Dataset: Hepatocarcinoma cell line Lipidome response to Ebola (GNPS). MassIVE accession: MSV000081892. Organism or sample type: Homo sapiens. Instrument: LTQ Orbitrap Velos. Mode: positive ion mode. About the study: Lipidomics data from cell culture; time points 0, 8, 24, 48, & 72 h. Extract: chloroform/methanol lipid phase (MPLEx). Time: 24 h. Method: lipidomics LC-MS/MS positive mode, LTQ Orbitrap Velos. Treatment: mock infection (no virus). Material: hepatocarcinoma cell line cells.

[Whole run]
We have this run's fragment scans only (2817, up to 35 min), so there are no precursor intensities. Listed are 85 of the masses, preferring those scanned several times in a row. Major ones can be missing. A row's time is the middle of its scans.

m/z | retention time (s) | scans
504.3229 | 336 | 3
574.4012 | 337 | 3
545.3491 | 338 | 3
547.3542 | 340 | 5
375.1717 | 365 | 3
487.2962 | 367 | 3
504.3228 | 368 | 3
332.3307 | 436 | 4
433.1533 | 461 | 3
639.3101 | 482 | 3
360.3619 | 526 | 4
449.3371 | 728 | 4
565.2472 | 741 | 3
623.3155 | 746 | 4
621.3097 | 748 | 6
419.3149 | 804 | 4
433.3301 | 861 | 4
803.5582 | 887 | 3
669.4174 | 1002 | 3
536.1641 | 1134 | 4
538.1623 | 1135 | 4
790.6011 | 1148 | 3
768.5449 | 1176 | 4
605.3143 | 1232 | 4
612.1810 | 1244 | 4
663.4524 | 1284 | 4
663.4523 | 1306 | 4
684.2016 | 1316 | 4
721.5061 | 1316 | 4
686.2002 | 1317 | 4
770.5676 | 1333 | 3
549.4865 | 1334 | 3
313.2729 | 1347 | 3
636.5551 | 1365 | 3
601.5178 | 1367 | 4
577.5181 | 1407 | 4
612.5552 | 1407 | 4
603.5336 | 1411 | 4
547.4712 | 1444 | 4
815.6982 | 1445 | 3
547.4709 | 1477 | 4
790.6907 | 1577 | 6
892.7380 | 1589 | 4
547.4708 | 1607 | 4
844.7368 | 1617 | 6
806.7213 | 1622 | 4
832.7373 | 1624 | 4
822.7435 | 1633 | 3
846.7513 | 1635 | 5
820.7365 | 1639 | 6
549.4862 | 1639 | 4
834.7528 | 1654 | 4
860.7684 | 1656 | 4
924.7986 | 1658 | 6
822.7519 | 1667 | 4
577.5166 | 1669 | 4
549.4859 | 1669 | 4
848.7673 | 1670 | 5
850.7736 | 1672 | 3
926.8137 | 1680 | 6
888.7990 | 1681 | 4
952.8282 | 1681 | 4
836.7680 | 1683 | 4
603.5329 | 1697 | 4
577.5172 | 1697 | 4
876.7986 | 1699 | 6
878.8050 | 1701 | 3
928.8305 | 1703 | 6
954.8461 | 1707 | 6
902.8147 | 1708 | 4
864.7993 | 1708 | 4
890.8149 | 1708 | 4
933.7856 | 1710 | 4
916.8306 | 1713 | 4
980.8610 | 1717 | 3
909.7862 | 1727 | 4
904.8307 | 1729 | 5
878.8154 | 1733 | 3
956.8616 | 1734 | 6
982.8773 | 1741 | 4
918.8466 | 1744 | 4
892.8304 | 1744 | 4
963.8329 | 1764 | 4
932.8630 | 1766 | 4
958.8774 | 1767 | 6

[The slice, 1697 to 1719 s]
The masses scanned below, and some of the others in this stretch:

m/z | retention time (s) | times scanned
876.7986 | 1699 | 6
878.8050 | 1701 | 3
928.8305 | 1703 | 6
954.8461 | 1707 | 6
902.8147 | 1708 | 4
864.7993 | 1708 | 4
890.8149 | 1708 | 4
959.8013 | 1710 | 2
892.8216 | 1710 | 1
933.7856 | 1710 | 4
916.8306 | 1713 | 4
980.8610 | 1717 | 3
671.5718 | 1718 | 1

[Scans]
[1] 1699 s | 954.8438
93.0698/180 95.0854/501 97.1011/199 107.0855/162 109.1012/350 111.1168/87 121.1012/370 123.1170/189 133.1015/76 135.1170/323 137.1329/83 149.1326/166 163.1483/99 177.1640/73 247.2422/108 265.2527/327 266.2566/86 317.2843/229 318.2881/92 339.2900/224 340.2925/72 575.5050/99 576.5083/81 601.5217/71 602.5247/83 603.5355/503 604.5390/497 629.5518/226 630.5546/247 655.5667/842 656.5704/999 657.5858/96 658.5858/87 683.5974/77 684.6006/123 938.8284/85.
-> Level 3: TG 58:5 | C61H108O6 | [M+NH4]+.
Fragment ions: 93.0698 = C7H9+; 95.0854 = C7H11+; 97.1011 = C7H13+; 107.0855 = C8H11+; 109.1012 = C8H13+; 111.1168 = C8H15+; 121.1012 = C9H13+; 123.1170 = C9H15+; 133.1015 = C10H13+; 135.1170 = C10H15+; 137.1329 = C10H17+; 149.1326 = C11H17+; 163.1483 = C12H19+; 177.1640 = C13H21+; 247.2422 = C18H31+; 265.2527 = C18H33O+; 317.2843 = C22H37O+; 339.2900 = C21H39O3+; 575.5050 = C37H67O4+; 603.5355 = C39H71O4+; 629.5518 = C41H73O4+; 655.5667 = C43H75O4+; 683.5974 = C45H79O4+

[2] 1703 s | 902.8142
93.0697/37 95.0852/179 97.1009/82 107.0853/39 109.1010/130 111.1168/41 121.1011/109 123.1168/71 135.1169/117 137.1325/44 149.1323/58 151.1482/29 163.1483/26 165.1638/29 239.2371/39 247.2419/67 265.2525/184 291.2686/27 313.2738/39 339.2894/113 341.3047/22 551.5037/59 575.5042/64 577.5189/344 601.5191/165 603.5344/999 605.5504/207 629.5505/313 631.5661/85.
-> triacylglycerol; TG 54:3; C57H104O6; [M+NH4]+.
Fragment ions: 95.0852 = C7H11+; 97.1009 = C7H13+; 109.1010 = C8H13+; 111.1168 = C8H15+; 121.1011 = C9H13+; 123.1168 = C9H15+; 135.1169 = C10H15+; 137.1325 = C10H17+; 149.1323 = C11H17+; 247.2419 = C18H31+; 265.2525 = C18H33O+; 339.2894 = C21H39O3+; 551.5037 = C35H67O4+; 575.5042 = C37H67O4+; 577.5189 = C37H69O4+; 601.5191 = C39H69O4+; 603.5344 = C39H71O4+; 605.5504 = C39H73O4+; 629.5505 = C41H73O4+; 631.5661 = C41H75O4+

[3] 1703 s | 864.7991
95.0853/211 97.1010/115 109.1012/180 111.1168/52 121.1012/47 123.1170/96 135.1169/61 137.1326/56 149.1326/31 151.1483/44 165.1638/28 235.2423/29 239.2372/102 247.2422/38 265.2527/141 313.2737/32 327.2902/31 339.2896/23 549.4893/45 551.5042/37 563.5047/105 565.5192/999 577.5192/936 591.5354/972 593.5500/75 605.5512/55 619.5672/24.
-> Lipid: TG 51:1 (C54H102O6, [M+NH4]+).
Fragment ions: 95.0853 = C7H11+; 97.1010 = C7H13+; 109.1012 = C8H13+; 111.1168 = C8H15+; 121.1012 = C9H13+; 123.1170 = C9H15+; 135.1169 = C10H15+; 137.1326 = C10H17+; 151.1483 = C11H19+; 239.2372 = C16H31O+; 265.2527 = C18H33O+; 549.4893 = C35H65O4+; 563.5047 = C36H67O4+; 565.5192 = C36H69O4+; 577.5192 = C37H69O4+; 591.5354 = C38H71O4+; 593.5500 = C38H73O4+; 605.5512 = C39H73O4+

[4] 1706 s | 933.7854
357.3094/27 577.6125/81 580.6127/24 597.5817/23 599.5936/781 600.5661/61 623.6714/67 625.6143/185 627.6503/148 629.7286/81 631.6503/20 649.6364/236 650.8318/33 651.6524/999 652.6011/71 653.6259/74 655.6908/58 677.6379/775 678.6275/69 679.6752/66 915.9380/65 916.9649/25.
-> Ion formula probably C59H106NaO6+. This scan alone may not settle the call.

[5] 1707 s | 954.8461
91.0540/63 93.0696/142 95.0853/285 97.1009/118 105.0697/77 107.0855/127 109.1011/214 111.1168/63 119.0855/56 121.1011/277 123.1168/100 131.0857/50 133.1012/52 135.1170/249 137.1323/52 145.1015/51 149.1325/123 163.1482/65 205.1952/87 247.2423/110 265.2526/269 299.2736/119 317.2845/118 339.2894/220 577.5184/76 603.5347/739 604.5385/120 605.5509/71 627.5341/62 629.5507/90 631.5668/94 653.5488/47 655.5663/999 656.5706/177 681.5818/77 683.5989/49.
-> triacylglycerol; TG 58:5; C61H108O6; [M+NH4]+.
Fragment ions: 91.0540 = C7H7+; 93.0696 = C7H9+; 95.0853 = C7H11+; 97.1009 = C7H13+; 105.0697 = C8H9+; 107.0855 = C8H11+; 109.1011 = C8H13+; 111.1168 = C8H15+; 119.0855 = C9H11+; 121.1011 = C9H13+; 123.1168 = C9H15+; 131.0857 = C10H11+; 133.1012 = C10H13+; 135.1170 = C10H15+; 137.1323 = C10H17+; 145.1015 = C11H13+; 149.1325 = C11H17+; 163.1482 = C12H19+; 205.1952 = C15H25+; 247.2423 = C18H31+; 265.2526 = C18H33O+; 299.2736 = C22H35+; 317.2845 = C22H37O+; 339.2894 = C21H39O3+; 577.5184 = C37H69O4+; 603.5347 = C39H71O4+; 605.5509 = C39H73O4+; 627.5341 = C41H71O4+; 629.5507 = C41H73O4+; 631.5668 = C41H75O4+; 653.5488 = C43H73O4+; 655.5663 = C43H75O4+; 681.5818 = C45H77O4+; 683.5989 = C45H79O4+

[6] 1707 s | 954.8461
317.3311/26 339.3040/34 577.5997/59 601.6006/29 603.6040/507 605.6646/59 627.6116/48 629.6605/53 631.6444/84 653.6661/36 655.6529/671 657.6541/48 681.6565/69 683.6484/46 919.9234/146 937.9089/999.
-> Ion formula probably C61H112NO6+. This scan alone may not settle the call.

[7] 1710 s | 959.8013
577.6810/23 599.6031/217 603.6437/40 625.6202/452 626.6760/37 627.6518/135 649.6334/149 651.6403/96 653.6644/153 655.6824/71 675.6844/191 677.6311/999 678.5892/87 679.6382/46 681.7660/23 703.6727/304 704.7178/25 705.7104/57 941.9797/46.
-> Appears at about the same time as scan 1, and the two masses fit one molecule, C61H108O6, as [M+NH4]+ there and [M+Na]+ here. That would make the ion C61H108NaO6+.

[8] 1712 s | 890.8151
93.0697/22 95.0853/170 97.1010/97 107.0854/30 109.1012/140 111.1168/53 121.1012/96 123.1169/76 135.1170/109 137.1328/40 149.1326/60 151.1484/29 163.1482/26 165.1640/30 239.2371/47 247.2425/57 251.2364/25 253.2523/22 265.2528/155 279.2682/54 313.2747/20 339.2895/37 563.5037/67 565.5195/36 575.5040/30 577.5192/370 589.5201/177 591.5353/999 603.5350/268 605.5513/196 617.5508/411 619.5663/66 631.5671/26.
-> Level 3: TG 53:2 | C56H104O6 | [M+NH4]+.
Fragment ions: 95.0853 = C7H11+; 97.1010 = C7H13+; 109.1012 = C8H13+; 111.1168 = C8H15+; 121.1012 = C9H13+; 123.1169 = C9H15+; 135.1170 = C10H15+; 137.1328 = C10H17+; 149.1326 = C11H17+; 239.2371 = C16H31O+; 247.2425 = C18H31+; 265.2528 = C18H33O+; 279.2682 = C19H35O+; 563.5037 = C36H67O4+; 577.5192 = C37H69O4+; 589.5201 = C38H69O4+; 591.5353 = C38H71O4+; 603.5350 = C39H71O4+; 605.5513 = C39H73O4+; 617.5508 = C40H73O4+; 619.5663 = C40H75O4+

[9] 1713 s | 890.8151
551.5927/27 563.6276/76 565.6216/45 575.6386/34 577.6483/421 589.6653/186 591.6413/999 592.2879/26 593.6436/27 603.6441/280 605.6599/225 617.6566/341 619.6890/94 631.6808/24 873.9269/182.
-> Ion formula probably C56H108NO6+.

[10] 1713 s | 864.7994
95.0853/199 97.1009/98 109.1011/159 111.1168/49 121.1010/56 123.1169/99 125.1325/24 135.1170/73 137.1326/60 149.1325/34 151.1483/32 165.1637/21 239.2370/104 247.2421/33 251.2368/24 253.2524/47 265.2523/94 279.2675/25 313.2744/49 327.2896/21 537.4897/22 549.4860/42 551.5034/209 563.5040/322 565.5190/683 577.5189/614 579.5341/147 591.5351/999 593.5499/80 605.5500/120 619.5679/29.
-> Level 3: TG 51:1 | C54H102O6 | [M+NH4]+.
Fragment ions: 95.0853 = C7H11+; 97.1009 = C7H13+; 109.1011 = C8H13+; 111.1168 = C8H15+; 121.1010 = C9H13+; 123.1169 = C9H15+; 135.1170 = C10H15+; 137.1326 = C10H17+; 239.2370 = C16H31O+; 253.2524 = C17H33O+; 265.2523 = C18H33O+; 313.2744 = C19H37O3+; 549.4860 = C35H65O4+; 551.5034 = C35H67O4+; 563.5040 = C36H67O4+; 565.5190 = C36H69O4+; 577.5189 = C37H69O4+; 579.5341 = C37H71O4+; 591.5351 = C38H71O4+; 593.5499 = C38H73O4+; 605.5500 = C39H73O4+

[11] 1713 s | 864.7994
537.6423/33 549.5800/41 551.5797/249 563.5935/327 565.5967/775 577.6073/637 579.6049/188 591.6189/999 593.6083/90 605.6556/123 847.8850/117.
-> Ion formula probably C54H106NO6+. This scan alone may not settle the call.

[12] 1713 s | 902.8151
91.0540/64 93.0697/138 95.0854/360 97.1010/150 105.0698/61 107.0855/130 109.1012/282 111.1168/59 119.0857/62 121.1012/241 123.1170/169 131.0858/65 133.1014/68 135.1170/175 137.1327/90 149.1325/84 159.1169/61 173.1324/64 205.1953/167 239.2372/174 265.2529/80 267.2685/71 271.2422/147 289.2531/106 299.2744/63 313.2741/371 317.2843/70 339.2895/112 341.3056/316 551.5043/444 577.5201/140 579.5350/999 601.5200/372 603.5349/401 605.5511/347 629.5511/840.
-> Level 3: TG 54:3 | C57H104O6 | [M+NH4]+.
Fragment ions: 91.0540 = C7H7+; 93.0697 = C7H9+; 95.0854 = C7H11+; 97.1010 = C7H13+; 105.0698 = C8H9+; 107.0855 = C8H11+; 109.1012 = C8H13+; 111.1168 = C8H15+; 119.0857 = C9H11+; 121.1012 = C9H13+; 123.1170 = C9H15+; 131.0858 = C10H11+; 133.1014 = C10H13+; 135.1170 = C10H15+; 137.1327 = C10H17+; 149.1325 = C11H17+; 159.1169 = C12H15+; 173.1324 = C13H17+; 205.1953 = C15H25+; 239.2372 = C16H31O+; 265.2529 = C18H33O+; 267.2685 = C18H35O+; 271.2422 = C20H31+; 289.2531 = C20H33O+; 313.2741 = C19H37O3+; 317.2843 = C22H37O+; 339.2895 = C21H39O3+; 341.3056 = C21H41O3+; 551.5043 = C35H67O4+; 577.5201 = C37H69O4+; 579.5350 = C37H71O4+; 601.5200 = C39H69O4+; 603.5349 = C39H71O4+; 605.5511 = C39H73O4+; 629.5511 = C41H73O4+

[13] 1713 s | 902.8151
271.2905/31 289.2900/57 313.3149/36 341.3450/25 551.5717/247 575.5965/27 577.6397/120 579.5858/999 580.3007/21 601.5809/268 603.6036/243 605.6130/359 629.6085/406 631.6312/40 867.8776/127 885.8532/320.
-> Ion formula C57H108NO6+; adduct and structure open. (p = 0.98). Class: Glycerolipids.
Fragment ions: 579.5858 = C42H75+; 601.5809 = C40H75NO2+•; 629.6085 = C39H81O5+

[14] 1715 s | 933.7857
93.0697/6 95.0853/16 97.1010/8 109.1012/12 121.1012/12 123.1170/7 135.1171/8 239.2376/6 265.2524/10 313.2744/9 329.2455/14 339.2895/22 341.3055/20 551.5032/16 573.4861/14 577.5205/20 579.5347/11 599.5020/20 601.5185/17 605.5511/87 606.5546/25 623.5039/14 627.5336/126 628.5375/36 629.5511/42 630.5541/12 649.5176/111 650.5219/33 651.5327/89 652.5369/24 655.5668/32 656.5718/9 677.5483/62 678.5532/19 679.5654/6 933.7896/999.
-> Ion formula probably C59H106NaO6+.
Fragment ions: 93.0697 = C7H9+; 95.0853 = C7H11+; 97.1010 = C7H13+; 109.1012 = C8H13+; 121.1012 = C9H13+; 123.1170 = C9H15+; 135.1171 = C10H15+; 239.2376 = C16H31O+; 265.2524 = C18H33O+; 313.2744 = C19H37O3+; 329.2455 = C20H34NaO2+; 339.2895 = C21H39O3+; 341.3055 = C21H41O3+; 551.5032 = C35H67O4+; 577.5205 = C37H69O4+; 579.5347 = C37H71O4+; 605.5511 = C39H73O4+; 623.5039 = C41H67O4+; 629.5511 = C41H73O4+; 649.5176 = C41H70NaO4+; 655.5668 = C43H75O4+; 677.5483 = C43H74NaO4+; 933.7896 = C59H106NaO6+ (precursor)

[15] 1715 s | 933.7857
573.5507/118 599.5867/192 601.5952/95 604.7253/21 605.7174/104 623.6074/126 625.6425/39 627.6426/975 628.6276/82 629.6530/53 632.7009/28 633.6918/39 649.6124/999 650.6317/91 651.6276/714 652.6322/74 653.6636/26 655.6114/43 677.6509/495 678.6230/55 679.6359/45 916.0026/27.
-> Ion C59H106NaO6+, likely [M+Na]+ of C59H106O6; structure open. (p = 0.80). Class: Glycerolipids. This scan alone may not settle the call.
Fragment ions: 651.6276 = C42H83O4+; 679.6359 = C45H84NaO2+

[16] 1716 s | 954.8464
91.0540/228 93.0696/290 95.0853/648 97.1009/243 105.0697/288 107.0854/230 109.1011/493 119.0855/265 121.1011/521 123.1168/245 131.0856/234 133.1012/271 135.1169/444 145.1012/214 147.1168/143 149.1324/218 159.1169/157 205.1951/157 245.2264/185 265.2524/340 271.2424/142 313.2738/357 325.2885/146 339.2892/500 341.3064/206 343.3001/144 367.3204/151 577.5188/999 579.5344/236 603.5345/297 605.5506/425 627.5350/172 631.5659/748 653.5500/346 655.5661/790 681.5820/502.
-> triacylglycerol; TG 58:5; C61H108O6; [M+NH4]+. Only the total of carbons and double bonds is known.
Fragment ions: 91.0540 = C7H7+; 93.0696 = C7H9+; 95.0853 = C7H11+; 97.1009 = C7H13+; 105.0697 = C8H9+; 107.0854 = C8H11+; 109.1011 = C8H13+; 119.0855 = C9H11+; 121.1011 = C9H13+; 123.1168 = C9H15+; 131.0856 = C10H11+; 133.1012 = C10H13+; 135.1169 = C10H15+; 145.1012 = C11H13+; 147.1168 = C11H15+; 149.1324 = C11H17+; 159.1169 = C12H15+; 205.1951 = C15H25+; 245.2264 = C18H29+; 265.2524 = C18H33O+; 271.2424 = C20H31+; 313.2738 = C19H37O3+; 325.2885 = C24H37+; 339.2892 = C21H39O3+; 343.3001 = C24H39O+; 367.3204 = C23H43O3+; 577.5188 = C37H69O4+; 579.5344 = C37H71O4+; 603.5345 = C39H71O4+; 605.5506 = C39H73O4+; 627.5350 = C41H71O4+; 631.5659 = C41H75O4+; 653.5500 = C43H73O4+; 655.5661 = C43H75O4+; 681.5820 = C45H77O4+

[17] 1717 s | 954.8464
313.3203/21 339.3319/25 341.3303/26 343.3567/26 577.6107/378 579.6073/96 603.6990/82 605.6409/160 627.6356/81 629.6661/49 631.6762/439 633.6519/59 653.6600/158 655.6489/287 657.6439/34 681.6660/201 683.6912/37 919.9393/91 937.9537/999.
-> Ion formula probably C61H112NO6+.

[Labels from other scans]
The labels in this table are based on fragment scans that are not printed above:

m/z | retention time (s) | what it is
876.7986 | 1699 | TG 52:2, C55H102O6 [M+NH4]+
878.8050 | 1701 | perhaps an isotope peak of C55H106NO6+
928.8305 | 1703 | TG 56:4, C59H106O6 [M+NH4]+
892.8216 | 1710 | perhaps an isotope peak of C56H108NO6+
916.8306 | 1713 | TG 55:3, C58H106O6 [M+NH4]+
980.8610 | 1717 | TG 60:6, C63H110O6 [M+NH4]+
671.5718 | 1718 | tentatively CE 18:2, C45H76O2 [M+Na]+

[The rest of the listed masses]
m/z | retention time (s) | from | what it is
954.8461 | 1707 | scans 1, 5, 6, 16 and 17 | TG 58:5, C61H108O6 [M+NH4]+
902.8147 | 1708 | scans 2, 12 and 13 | TG 54:3, C57H104O6 [M+NH4]+
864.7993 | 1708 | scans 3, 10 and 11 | TG 51:1, C54H102O6 [M+NH4]+
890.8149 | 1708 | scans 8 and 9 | TG 53:2, C56H104O6 [M+NH4]+
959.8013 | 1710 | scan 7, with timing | probably [M+Na]+ of the molecule that gives 954.8461 (TG 58:5)
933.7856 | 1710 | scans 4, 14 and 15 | probably C59H106O6 [M+Na]+

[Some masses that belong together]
- At 1707 s, 2 masses probably come from one molecule, TG 58:5 (C61H108O6): 954.8461 [M+NH4]+ and 959.8013 [M+Na]+.